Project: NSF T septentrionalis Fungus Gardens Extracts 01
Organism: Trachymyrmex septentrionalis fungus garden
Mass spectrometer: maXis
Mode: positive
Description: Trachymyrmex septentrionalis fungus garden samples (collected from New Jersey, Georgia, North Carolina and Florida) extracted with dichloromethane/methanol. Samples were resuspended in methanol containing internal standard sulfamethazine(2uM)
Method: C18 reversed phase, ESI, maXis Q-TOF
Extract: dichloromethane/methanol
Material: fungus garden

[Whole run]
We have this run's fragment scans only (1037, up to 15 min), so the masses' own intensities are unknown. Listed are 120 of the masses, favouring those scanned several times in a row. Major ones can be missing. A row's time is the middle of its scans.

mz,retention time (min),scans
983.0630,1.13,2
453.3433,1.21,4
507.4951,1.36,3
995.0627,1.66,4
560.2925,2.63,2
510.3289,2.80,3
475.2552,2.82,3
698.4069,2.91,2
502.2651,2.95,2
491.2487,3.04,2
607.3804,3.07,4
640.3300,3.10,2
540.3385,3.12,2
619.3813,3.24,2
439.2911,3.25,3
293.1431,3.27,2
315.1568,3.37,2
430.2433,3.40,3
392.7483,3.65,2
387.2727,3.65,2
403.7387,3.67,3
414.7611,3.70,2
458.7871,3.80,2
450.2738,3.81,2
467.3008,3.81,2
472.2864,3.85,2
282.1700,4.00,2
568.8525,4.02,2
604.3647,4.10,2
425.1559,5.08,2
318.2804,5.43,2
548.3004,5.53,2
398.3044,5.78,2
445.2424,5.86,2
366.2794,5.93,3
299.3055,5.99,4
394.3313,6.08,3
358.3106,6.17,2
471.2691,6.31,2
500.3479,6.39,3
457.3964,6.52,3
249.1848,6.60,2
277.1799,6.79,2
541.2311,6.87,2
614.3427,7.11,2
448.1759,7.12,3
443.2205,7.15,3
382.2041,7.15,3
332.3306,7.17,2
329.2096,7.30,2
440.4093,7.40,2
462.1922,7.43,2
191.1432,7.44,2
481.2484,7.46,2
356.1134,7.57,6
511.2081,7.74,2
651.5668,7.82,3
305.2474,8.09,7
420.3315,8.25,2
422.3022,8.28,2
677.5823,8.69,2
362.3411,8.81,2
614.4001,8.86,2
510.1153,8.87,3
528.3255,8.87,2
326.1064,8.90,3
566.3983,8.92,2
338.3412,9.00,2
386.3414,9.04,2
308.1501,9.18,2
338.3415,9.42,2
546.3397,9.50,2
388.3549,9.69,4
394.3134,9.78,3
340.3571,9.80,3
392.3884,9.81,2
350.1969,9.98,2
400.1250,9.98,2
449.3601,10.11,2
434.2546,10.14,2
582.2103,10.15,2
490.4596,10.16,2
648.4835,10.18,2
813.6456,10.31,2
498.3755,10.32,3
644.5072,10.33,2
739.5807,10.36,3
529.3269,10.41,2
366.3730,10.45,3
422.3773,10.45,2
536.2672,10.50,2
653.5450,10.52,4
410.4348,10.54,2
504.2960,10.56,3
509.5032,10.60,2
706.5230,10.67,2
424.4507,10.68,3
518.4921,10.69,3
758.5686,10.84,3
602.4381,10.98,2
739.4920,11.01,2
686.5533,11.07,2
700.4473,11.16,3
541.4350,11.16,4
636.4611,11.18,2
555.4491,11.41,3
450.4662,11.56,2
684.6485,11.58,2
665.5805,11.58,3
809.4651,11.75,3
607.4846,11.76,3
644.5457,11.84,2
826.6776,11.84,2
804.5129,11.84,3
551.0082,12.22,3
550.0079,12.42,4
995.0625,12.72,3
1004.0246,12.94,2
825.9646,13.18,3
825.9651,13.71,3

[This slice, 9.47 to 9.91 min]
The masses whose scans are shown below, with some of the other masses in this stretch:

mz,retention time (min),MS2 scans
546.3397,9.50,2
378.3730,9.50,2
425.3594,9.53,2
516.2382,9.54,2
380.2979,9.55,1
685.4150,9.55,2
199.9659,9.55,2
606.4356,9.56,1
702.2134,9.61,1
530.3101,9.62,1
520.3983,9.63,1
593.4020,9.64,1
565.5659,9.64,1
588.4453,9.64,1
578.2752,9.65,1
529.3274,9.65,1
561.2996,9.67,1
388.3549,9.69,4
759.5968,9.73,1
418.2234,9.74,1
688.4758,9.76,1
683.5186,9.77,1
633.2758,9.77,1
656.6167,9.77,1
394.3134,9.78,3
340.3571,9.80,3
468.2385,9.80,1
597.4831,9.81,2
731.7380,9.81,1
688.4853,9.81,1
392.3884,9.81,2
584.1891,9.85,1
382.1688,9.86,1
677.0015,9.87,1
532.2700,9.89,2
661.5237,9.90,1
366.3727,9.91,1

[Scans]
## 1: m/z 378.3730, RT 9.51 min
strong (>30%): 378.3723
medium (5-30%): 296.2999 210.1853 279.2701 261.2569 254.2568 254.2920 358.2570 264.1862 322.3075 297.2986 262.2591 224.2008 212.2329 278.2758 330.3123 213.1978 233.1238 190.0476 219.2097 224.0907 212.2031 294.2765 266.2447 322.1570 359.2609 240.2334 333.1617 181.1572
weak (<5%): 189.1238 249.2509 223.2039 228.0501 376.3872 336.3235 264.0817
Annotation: Composition C25H48NO+; not identified further. A better scan would help confirm this.

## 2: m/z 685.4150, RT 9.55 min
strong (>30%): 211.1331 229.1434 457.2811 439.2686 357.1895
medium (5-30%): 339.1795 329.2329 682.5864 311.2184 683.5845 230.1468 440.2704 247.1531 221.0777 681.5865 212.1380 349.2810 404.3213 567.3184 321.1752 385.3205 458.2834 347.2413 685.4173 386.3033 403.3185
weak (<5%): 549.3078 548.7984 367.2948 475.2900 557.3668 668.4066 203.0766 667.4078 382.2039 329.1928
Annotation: Fragment formulas: 229.1434 C12H21O4+, 211.1331 C12H19O3+. Best ion formula, uncertain: C36H61O12+. (p = 0.75)

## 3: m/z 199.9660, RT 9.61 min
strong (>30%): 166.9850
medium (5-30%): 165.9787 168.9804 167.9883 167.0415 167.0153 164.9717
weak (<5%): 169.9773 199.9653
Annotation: Precursor loses H2S to 165.9787. Likely formula C7H5NS3 ([M+H]+, ion C7H6NS3+). A better scan would help confirm this. (p = 0.79).
Candidates for C7H5NS3 [M+H]+, with the chance of each: 2-(disulfanyl)-1,3-benzothiazole, SSc1nc2ccccc2s1 (21%); other (79%)

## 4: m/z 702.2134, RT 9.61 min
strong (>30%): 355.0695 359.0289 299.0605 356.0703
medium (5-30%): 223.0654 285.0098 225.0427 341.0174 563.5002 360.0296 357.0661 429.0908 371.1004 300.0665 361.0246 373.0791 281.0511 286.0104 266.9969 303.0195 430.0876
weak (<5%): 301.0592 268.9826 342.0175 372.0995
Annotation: Reads as siloxane background ion. (p = 0.95)

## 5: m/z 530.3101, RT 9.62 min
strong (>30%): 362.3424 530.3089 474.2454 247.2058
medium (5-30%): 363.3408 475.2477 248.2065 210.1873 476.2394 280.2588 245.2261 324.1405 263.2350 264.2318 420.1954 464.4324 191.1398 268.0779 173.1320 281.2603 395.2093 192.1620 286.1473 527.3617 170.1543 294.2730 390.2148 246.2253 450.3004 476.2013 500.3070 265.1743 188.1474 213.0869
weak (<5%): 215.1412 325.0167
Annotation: Unknown.

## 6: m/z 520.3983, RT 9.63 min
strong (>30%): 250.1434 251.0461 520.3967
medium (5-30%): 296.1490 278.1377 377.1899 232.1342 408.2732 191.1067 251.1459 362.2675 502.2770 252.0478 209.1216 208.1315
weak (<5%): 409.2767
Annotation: Best ion formula, uncertain: C31H54NO5+. A better scan would help confirm this. (p = 0.79)

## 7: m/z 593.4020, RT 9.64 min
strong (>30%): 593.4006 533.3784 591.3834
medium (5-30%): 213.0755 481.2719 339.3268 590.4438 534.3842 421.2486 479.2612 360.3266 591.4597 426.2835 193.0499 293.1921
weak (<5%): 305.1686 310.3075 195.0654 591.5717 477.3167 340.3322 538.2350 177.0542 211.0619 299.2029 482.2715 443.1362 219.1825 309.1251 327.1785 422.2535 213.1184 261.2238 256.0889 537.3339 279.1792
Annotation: Best ion formula, uncertain: C32H58NaO8+. A better scan would help confirm this.

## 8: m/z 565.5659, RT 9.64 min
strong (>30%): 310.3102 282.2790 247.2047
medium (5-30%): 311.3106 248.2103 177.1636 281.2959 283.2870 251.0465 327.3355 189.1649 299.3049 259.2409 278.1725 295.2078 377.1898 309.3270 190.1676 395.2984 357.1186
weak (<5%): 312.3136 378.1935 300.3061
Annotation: Fragments: 310.3102 C20H40NO+, 282.2790 C18H36NO+, 247.2047 C17H27O+. Likely N-[2-(hexadecanoylamino)ethyl]octadecanamide, CCCCCCCCCCCCCCCCCC(=O)NCCNC(=O)CCCCCCCCCCCCCCC or a close isomer (C36H72N2O2, [M+H]+). (p = 0.72) Class: Fatty Acyls.

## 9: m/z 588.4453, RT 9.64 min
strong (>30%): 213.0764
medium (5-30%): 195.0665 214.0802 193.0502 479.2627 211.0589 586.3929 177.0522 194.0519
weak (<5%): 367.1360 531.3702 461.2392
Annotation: [M+NH4]+ of C32H58O8; best candidate, uncertain: tris(2-ethylhexyl) 2-acetyloxypropane-1,2,3-tricarboxylate, CCCCC(CC)COC(=O)CC(CC(=O)OCC(CC)CCCC)(OC(C)=O)C(=O)OCC(CC)CCCC. This ion alone may not settle the call. (p = 0.55)

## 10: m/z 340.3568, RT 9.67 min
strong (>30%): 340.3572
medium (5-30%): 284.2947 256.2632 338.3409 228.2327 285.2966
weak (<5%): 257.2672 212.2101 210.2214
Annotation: Assigned product ions: 284.2947 C18H38NO+, 256.2632 C16H34NO+, 228.2327 C14H30NO+, 210.2214 C14H28N+. Likely formula C22H45NO ([M+H]+, ion C22H46NO+). (p = 0.98)

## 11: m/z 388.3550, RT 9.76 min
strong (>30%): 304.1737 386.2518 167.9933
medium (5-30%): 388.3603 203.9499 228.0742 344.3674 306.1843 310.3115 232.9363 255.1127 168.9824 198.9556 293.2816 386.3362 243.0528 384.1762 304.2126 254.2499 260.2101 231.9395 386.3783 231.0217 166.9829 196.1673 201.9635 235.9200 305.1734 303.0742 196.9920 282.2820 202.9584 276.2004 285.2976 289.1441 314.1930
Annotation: Best ion formula, uncertain: C24H47NNaO+. This ion alone may not settle the call. Much of the strong signal is not assigned to this ion.

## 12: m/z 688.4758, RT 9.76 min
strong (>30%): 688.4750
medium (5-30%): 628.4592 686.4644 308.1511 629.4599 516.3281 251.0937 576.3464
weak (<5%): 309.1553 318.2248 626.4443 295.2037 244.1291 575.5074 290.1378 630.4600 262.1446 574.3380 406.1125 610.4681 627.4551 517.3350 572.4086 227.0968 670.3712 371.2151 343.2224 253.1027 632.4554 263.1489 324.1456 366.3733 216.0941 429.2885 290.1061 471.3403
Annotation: Best ion formula, uncertain: C38H67NNaO8+. A better scan would help confirm this. (p = 0.78)

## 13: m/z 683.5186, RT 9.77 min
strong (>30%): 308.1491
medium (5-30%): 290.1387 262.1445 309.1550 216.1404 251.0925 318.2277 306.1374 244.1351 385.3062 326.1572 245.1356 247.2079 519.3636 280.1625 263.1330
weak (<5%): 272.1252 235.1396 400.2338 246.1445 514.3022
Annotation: Best ion formula, uncertain: C38H71N2O8+. This ion alone may not settle the call. (p = 0.72)

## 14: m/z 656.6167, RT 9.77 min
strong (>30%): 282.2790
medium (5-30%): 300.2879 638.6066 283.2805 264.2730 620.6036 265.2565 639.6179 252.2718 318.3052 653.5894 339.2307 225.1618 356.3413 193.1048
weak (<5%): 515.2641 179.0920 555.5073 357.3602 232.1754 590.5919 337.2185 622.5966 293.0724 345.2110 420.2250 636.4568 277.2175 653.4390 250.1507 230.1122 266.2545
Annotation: Precursor loses H2O to 638.6066. Likely formula C40H81NO5 ([M+H]+, ion C40H82NO5+). (p = 0.77) Class: Sphingolipids. A better scan would help confirm this.

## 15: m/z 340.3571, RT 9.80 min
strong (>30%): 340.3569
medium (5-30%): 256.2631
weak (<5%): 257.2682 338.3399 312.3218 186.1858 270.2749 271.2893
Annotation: Assigned ions: 256.2631 C16H34NO+, 186.1858 C11H24NO+. Likely formula C22H45NO ([M+H]+, ion C22H46NO+). (p = 0.88).
Candidates for C22H45NO [M+H]+, with the chance of each: N-hexylhexadecanamide, CCCCCCCCCCCCCCCC(=O)NCCCCCC (13%); other (87%)

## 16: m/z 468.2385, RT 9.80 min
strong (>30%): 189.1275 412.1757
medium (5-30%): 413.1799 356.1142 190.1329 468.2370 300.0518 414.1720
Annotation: Precursor loses C4H8 to 412.1757. Best ion formula, uncertain: C27H34NO6+. A better scan would help confirm this. (p = 0.74)

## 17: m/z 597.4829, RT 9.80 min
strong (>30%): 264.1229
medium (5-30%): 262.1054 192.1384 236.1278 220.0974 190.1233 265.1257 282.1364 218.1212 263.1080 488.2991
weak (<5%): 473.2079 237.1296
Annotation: Best ion formula, uncertain: C34H65N2O6+. This ion alone may not settle the call. (p = 0.67)

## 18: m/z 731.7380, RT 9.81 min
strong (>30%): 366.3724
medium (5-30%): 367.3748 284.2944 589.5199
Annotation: Assigned product ions: 366.3724 C24H48NO+, 284.2944 C18H38NO+. Best ion formula, uncertain: C48H95N2O2+. (p = 0.78)

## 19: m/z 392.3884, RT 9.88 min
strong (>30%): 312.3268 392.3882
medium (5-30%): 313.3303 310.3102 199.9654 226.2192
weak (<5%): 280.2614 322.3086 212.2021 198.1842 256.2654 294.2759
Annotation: Best ion formula, uncertain: C26H50NO+. A better scan would help confirm this. (p = 0.80)

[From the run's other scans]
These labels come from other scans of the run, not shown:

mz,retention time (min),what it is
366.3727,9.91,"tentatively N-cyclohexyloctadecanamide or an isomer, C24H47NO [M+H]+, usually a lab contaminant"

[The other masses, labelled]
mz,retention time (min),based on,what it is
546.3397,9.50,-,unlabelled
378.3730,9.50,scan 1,probably C25H48NO+
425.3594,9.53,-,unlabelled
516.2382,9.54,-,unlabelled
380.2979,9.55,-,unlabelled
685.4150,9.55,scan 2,tentatively C36H61O12+
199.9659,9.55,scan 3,probably C7H5NS3 [M+H]+
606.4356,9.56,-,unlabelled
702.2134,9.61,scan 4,probably a siloxane background ion
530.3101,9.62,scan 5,unlabelled
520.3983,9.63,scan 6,tentatively C31H54NO5+
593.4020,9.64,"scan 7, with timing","probably [M+Na]+ of the molecule that gives 588.4453 (C32H58O8), usually a lab contaminant"
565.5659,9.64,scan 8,"likely N-[2-(hexadecanoylamino)ethyl]octadecanamide or an isomer, C36H72N2O2 [M+H]+, usually a lab contaminant"
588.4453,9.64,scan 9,"tentatively tris(2-ethylhexyl) 2-acetyloxypropane-1,2,3-tricarboxylate, C32H58O8 [M+NH4]+, usually a lab contaminant"
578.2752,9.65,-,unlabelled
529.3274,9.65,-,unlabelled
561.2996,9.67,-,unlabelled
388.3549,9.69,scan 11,tentatively C24H47NNaO+ (the spectrum may be mixed)
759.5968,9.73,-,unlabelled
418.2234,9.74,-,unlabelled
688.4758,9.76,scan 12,tentatively C38H67NNaO8+
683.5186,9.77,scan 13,tentatively C38H71N2O8+
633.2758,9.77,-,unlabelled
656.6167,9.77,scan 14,probably C40H81NO5 [M+H]+
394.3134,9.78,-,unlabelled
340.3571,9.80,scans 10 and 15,probably C22H45NO [M+H]+
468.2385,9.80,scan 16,tentatively C27H34NO6+
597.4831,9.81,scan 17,tentatively C34H65N2O6+
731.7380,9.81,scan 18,tentatively C48H95N2O2+
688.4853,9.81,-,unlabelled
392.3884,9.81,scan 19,tentatively C26H50NO+
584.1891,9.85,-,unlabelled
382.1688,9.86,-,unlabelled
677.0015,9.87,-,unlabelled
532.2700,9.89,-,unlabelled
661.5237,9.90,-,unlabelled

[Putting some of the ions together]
- At 9.64 min, 2 masses probably come from one molecule, tentatively tris(2-ethylhexyl) 2-acetyloxypropane-1,2,3-tricarboxylate (C32H58O8), usually a lab contaminant: 588.4453 [M+NH4]+ and 593.4020 [M+Na]+.